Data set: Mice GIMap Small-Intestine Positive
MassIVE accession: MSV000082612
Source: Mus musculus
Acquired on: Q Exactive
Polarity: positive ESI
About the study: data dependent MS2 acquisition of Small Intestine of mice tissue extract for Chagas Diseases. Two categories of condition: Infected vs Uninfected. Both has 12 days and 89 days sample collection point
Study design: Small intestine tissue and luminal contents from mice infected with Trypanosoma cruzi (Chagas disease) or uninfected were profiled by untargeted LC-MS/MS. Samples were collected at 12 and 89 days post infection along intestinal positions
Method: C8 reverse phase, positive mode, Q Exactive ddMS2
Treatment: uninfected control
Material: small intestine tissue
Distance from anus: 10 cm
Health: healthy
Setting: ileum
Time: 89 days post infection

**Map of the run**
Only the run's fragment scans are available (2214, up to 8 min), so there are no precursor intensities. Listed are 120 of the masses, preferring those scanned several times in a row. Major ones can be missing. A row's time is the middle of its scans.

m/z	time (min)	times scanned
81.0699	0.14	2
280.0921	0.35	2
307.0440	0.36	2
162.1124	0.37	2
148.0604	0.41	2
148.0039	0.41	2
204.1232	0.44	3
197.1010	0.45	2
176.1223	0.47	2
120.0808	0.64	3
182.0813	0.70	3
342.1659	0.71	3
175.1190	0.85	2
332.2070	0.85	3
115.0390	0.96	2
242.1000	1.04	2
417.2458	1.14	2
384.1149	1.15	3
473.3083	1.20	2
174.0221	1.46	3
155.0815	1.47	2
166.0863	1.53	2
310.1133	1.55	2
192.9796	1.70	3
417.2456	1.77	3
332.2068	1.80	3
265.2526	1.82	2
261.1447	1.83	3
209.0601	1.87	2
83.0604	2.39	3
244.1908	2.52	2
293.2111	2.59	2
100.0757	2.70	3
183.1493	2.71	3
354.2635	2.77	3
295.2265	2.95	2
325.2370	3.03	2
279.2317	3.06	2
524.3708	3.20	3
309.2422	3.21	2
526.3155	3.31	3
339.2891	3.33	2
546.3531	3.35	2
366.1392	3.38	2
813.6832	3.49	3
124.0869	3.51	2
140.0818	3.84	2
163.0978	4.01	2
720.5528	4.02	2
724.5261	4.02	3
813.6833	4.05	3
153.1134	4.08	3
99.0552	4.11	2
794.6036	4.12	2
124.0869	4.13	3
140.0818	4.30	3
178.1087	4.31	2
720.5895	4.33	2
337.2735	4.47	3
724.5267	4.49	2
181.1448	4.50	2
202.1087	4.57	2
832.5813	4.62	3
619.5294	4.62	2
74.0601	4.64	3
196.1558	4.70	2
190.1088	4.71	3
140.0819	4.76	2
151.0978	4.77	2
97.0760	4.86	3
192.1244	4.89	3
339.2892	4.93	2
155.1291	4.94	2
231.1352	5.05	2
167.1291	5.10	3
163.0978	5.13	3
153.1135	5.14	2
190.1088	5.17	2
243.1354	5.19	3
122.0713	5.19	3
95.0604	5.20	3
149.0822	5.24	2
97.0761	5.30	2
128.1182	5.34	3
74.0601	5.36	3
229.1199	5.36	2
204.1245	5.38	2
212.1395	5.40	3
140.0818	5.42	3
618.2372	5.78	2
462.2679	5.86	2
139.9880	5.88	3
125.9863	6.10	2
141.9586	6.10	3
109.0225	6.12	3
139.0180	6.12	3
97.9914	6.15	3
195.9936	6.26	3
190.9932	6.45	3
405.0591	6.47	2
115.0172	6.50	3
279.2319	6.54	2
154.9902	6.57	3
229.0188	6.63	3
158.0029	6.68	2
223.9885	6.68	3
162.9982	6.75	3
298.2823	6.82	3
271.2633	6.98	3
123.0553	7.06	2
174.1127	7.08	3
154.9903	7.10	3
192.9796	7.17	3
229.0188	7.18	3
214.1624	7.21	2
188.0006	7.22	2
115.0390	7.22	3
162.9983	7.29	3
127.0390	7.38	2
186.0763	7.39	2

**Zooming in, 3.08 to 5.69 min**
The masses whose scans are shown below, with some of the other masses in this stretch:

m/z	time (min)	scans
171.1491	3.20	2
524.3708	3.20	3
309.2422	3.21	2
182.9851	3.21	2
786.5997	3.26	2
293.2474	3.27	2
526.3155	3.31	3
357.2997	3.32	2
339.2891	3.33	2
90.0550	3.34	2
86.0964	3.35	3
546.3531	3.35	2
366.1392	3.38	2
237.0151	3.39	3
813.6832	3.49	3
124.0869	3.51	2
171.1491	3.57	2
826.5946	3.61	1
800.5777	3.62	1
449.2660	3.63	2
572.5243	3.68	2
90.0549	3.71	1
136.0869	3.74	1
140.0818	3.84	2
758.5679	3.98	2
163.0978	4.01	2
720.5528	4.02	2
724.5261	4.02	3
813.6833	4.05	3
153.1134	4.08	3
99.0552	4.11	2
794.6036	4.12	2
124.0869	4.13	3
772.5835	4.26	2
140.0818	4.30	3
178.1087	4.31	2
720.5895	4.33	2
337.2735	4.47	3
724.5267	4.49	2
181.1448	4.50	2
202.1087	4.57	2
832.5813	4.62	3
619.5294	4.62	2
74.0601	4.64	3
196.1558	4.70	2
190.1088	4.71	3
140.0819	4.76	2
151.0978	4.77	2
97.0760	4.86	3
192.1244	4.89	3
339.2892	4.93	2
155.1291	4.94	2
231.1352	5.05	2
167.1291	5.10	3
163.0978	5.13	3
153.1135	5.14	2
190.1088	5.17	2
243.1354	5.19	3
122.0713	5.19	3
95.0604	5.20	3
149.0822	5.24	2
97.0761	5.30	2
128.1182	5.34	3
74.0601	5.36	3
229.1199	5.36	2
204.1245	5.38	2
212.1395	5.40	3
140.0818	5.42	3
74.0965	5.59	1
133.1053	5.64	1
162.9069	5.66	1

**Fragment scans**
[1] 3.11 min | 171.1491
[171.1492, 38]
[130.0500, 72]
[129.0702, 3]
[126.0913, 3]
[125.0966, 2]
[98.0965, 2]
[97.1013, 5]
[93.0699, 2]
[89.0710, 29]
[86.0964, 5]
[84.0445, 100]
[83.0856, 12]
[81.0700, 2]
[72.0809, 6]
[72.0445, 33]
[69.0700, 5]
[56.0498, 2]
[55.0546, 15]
C9H19N2O+; most likely C9H18N2O as [M+H]+. No structure assigned.

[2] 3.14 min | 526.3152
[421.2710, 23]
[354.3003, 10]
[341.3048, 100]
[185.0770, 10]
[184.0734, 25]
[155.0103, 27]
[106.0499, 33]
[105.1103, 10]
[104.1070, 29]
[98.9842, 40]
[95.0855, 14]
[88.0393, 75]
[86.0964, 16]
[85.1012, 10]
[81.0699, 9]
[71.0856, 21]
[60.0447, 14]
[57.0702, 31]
Tentatively the lipid LPS 18:0 (C24H48NO9P, [M+H]+).

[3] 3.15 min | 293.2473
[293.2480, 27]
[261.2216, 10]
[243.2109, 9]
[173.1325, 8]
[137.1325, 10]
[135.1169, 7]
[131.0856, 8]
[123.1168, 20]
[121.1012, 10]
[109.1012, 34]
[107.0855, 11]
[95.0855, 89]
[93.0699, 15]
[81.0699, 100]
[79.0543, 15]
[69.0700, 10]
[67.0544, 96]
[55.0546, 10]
Tentatively the lipid FA 18:3 methyl ester (C19H32O2, [M+H]+).

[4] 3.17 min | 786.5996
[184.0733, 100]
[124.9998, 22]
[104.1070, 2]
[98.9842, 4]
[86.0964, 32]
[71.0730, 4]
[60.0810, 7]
[M+H]+ of PC 36:2, C44H84NO8P (rule-based lipid annotation).

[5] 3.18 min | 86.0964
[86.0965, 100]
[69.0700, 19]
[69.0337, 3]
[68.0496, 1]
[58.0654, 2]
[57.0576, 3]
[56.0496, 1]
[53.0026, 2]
C5H12N+; most likely C5H11N as [M+H]+. No structure assigned.
Ranked candidates for C5H11N [M+H]+:
  pentan-2-imine, CCCC(C)=N 0.05
  Piperidine, C1CCNCC1 0.05
  none of these 0.90

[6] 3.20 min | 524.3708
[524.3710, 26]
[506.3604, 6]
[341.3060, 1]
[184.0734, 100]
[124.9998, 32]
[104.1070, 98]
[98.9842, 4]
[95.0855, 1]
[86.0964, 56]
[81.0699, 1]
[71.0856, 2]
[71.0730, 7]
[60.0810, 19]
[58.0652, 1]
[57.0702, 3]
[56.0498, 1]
Lipid: LPC 18:0 (C26H54NO7P, [M+H]+). The spectrum gives chain length, not branching or attachment site.

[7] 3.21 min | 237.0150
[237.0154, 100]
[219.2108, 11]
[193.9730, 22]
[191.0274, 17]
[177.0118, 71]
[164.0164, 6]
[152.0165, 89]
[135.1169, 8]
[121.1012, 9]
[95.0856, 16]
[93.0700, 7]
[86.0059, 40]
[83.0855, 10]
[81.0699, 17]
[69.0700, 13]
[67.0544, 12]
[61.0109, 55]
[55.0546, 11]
Tentatively 2-(4,5-dihydro-1,3-thiazol-2-yl)-1,3-benzothiazol-6-ol, Oc1ccc2nc(C3=NCCS3)sc2c1 (C10H8N2OS2, [M+H]+). Likely class: Benzothiazoles.
Ranked candidates for C10H8N2OS2 [M+H]+:
  2-(4,5-dihydro-1,3-thiazol-2-yl)-1,3-benzothiazol-6-ol, Oc1ccc2nc(C3=NCCS3)sc2c1 0.52
  2-(4,5-dihydro-1,3-thiazol-2-yl)-1,2-benzothiazol-3-one, O=c1c2ccccc2sn1C1=NCCS1 0.04
  2-(4,5-dihydro-1,3-thiazol-2-yl)-1,3-benzothiazol-4-ol, Oc1cccc2sc(C3=NCCS3)nc12 0.04
  none of these 0.40

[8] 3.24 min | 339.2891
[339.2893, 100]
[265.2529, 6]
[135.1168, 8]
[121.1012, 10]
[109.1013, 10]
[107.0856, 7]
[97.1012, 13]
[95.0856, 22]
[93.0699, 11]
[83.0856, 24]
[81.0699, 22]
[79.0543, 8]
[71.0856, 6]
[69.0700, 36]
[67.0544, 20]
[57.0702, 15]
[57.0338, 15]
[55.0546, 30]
The ion is C21H39O3+. Likely class: Glycerolipids.

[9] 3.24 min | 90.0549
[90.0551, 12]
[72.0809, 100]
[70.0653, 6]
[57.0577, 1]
Ion formula probably C3H8NO2+. Some main peaks are unassigned, so the spectrum may be mixed.

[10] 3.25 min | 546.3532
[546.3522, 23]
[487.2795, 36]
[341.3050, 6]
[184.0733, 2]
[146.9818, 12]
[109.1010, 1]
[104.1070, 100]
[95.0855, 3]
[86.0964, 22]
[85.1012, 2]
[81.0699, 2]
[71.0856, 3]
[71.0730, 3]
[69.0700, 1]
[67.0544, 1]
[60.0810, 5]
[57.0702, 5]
C26H54NNaO7P+; most likely C26H54NO7P as [M+Na]+. No structure assigned. Likely class: Glycerophospholipids.

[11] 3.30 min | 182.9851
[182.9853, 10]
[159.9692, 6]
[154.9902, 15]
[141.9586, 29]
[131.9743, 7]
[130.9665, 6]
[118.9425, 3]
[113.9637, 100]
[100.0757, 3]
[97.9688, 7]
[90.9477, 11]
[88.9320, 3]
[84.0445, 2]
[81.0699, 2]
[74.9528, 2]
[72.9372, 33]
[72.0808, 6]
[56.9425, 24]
Likely inorganic or metal-containing ion.

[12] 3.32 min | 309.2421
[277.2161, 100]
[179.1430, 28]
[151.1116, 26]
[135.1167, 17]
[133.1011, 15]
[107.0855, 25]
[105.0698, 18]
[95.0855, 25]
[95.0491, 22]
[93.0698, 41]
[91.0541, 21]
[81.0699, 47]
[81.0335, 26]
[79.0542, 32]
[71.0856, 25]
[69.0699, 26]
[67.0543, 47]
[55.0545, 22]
Tentatively the lipid FA 18:3;O methyl ester (C19H32O3, [M+H]+).

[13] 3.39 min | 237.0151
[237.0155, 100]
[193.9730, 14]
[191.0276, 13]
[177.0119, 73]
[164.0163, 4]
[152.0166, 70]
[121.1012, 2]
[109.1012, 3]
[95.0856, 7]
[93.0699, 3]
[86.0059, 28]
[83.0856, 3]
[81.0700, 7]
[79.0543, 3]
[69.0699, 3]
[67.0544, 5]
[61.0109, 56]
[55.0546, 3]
Tentatively 2-(4,5-dihydro-1,3-thiazol-2-yl)-1,3-benzothiazol-6-ol, Oc1ccc2nc(C3=NCCS3)sc2c1 (C10H8N2OS2, [M+H]+). Likely class: Benzothiazoles.
Ranked candidates for C10H8N2OS2 [M+H]+:
  2-(4,5-dihydro-1,3-thiazol-2-yl)-1,3-benzothiazol-6-ol, Oc1ccc2nc(C3=NCCS3)sc2c1 0.52
  2-(4,5-dihydro-1,3-thiazol-2-yl)-1,2-benzothiazol-3-one, O=c1c2ccccc2sn1C1=NCCS1 0.04
  2-(4,5-dihydro-1,3-thiazol-2-yl)-1,3-benzothiazol-4-ol, Oc1cccc2sc(C3=NCCS3)nc12 0.04
  none of these 0.40

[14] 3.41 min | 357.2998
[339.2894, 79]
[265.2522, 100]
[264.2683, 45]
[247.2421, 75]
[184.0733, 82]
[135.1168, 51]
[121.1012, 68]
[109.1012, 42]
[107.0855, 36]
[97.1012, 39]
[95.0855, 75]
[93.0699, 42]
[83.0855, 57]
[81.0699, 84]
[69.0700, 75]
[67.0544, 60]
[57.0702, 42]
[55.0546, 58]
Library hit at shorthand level: MG 18:1 | C21H40O4 | [M+H]+. Class: monoacylglycerol.

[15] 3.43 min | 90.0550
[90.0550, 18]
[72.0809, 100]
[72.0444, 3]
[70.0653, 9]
The ion is C3H8NO2+. Some main peaks are unassigned, so the spectrum may be mixed.

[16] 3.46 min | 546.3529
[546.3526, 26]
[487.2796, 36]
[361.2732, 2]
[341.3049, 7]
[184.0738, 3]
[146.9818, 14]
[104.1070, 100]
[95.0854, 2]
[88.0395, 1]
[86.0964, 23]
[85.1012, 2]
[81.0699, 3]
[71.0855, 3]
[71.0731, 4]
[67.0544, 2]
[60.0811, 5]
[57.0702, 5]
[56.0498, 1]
C26H54NNaO7P+; most likely C26H54NO7P as [M+Na]+. No structure assigned. Likely class: Glycerophospholipids.

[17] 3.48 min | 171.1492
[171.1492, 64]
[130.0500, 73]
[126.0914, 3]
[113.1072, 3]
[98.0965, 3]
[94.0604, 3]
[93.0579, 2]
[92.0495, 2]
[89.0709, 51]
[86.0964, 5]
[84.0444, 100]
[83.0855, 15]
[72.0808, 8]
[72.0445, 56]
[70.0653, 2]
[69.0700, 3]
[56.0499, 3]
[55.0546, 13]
Ion formula probably C9H19N2O+.

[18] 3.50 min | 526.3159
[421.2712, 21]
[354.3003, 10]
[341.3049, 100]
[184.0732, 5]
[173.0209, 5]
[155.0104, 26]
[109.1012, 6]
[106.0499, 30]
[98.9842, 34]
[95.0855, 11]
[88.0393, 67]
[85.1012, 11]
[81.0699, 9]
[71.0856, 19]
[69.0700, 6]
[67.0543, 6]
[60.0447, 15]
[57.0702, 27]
Tentatively the lipid LPS 18:0 (C24H48NO9P, [M+H]+).

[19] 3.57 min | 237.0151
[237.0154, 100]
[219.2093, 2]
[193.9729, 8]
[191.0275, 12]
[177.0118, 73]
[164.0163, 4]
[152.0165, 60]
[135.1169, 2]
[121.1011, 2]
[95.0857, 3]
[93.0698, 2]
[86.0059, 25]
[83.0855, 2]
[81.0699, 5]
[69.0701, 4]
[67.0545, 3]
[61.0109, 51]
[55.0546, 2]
Tentatively 2-(4,5-dihydro-1,3-thiazol-2-yl)-1,3-benzothiazol-6-ol, Oc1ccc2nc(C3=NCCS3)sc2c1 (C10H8N2OS2, [M+H]+). Likely class: Benzothiazoles.
Ranked candidates for C10H8N2OS2 [M+H]+:
  2-(4,5-dihydro-1,3-thiazol-2-yl)-1,3-benzothiazol-6-ol, Oc1ccc2nc(C3=NCCS3)sc2c1 0.52
  2-(4,5-dihydro-1,3-thiazol-2-yl)-1,2-benzothiazol-3-one, O=c1c2ccccc2sn1C1=NCCS1 0.04
  2-(4,5-dihydro-1,3-thiazol-2-yl)-1,3-benzothiazol-4-ol, Oc1cccc2sc(C3=NCCS3)nc12 0.04
  none of these 0.40

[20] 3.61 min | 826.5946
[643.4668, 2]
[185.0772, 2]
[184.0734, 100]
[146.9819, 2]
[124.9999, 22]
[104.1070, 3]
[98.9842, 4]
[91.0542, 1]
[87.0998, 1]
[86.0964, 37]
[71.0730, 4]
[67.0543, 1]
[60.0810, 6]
C46H85NO9P+; most likely C46H84NO9P as [M+H]+. No structure assigned. Likely class: Glycerophospholipids.

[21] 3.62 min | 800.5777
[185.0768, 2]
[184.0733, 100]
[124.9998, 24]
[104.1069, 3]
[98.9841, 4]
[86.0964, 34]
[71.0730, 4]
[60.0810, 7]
Ion formula probably C44H83NO9P+. Likely class: Glycerophospholipids.

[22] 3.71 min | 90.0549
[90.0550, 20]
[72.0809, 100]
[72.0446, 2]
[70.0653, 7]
The ion is C3H8NO2+. Some main peaks are unassigned, so the spectrum may be mixed.

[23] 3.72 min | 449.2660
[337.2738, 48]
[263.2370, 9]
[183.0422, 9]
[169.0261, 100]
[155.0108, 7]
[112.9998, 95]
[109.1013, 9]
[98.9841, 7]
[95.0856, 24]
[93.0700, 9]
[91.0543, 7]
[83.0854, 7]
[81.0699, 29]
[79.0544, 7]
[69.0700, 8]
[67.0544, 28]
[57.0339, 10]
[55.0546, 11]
[M+H]+ of C22H41O7P; a weak lead is CCCCCC=CCC=CCCCCCCCC(=O)OCC(O)COP(=O)(O)OC or something close to it.

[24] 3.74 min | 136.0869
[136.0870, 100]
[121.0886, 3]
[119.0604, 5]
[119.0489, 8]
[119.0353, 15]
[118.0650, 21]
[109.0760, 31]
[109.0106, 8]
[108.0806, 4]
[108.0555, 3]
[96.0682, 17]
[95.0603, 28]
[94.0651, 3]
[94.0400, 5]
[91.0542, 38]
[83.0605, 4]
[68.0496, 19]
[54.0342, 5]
The ion is C7H10N3+.

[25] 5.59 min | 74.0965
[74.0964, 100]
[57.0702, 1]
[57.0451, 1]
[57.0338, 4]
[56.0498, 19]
Ion formula probably C4H12N+. May be an in-source fragment.

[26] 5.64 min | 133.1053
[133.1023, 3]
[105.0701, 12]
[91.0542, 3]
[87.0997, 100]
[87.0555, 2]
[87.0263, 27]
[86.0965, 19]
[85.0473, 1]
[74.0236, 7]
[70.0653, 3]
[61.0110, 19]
The ion is C6H14NO2+. The selected precursor is its M+1 isotope peak.

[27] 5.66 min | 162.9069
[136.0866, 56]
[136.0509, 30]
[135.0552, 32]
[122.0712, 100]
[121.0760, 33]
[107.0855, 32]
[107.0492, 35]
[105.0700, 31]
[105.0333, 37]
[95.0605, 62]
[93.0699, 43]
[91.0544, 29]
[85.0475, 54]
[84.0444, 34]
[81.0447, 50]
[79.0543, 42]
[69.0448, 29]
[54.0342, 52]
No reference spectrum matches. No formula scored well.

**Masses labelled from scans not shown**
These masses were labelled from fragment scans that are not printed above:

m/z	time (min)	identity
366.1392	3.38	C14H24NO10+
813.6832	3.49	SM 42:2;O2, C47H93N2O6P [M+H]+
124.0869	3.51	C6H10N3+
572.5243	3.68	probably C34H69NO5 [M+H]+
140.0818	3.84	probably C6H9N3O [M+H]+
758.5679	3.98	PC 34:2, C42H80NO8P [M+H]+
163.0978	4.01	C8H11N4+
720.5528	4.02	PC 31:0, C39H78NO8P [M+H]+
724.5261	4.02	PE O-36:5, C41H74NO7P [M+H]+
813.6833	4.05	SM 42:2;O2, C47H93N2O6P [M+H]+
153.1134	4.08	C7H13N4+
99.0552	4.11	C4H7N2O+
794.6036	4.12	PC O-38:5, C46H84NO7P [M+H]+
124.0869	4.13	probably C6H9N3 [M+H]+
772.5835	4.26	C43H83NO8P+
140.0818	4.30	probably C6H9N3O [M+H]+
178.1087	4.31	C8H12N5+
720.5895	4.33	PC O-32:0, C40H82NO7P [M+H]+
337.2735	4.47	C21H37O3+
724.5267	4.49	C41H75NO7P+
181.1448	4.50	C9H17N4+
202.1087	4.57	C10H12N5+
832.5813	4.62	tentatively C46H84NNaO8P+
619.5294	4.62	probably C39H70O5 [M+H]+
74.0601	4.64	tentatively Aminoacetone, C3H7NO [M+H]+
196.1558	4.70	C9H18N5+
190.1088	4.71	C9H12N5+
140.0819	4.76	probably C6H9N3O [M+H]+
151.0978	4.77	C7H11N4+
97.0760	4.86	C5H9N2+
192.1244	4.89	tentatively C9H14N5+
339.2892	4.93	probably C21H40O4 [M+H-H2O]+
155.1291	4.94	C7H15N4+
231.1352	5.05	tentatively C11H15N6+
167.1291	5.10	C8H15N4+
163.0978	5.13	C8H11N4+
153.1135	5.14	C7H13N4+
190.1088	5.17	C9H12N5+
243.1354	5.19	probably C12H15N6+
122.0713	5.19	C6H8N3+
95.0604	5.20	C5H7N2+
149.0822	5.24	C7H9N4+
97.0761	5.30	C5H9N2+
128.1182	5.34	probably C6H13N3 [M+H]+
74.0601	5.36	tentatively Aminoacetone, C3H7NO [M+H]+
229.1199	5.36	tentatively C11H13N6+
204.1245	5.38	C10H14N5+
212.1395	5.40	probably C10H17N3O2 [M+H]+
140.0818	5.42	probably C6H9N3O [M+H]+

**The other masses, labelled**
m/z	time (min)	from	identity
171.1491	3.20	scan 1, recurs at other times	probably C9H18N2O [M+H]+ (perhaps background, or a peak's tail)
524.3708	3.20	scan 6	LPC 18:0, C26H54NO7P [M+H]+
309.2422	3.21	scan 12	tentatively FA 18:3;O methyl ester, C19H32O3 [M+H]+
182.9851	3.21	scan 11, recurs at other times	probably an inorganic or metal-containing ion (perhaps background, or a peak's tail)
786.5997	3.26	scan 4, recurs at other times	PC 36:2, C44H84NO8P [M+H]+ (perhaps background, or a peak's tail)
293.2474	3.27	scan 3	tentatively FA 18:3 methyl ester, C19H32O2 [M+H]+
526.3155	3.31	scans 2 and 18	tentatively LPS 18:0, C24H48NO9P [M+H]+
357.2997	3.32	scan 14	putatively MG 18:1, C21H40O4 [M+H]+
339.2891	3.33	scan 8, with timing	probably [M+H-H2O]+ of the molecule that gives 357.2997 (putatively MG 18:1)
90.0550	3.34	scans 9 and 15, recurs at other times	tentatively C3H8NO2+ (the spectrum may be mixed) (perhaps background, or a peak's tail)
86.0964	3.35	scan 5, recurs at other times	probably C5H11N [M+H]+ (perhaps background, or a peak's tail)
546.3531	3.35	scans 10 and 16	probably C26H54NO7P [M+Na]+
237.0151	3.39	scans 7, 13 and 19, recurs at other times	tentatively 2-(4,5-dihydro-1,3-thiazol-2-yl)-1,3-benzothiazol-6-ol, C10H8N2OS2 [M+H]+ (perhaps background, or a peak's tail)
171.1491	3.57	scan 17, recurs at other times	tentatively C9H19N2O+ (perhaps background, or a peak's tail)
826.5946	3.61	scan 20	probably C46H84NO9P [M+H]+
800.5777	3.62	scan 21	tentatively C44H83NO9P+
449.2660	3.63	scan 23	tentatively CCCCCC=CCC=CCCCCCCCC(=O)OCC(O)COP(=O)(O)OC or an isomer, C22H41O7P [M+H]+
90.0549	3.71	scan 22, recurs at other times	probably C3H8NO2+ (the spectrum may be mixed) (perhaps background, or a peak's tail)
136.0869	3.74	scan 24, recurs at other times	C7H10N3+ (perhaps background, or a peak's tail)
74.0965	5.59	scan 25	tentatively C4H12N+
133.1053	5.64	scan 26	perhaps an isotope peak of C6H14NO2+
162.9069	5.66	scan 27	unlabelled

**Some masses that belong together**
- At 3.32 min, 2 masses probably come from one molecule, putatively MG 18:1 (C21H40O4): 357.2997 [M+H]+ and 339.2891 [M+H-H2O]+.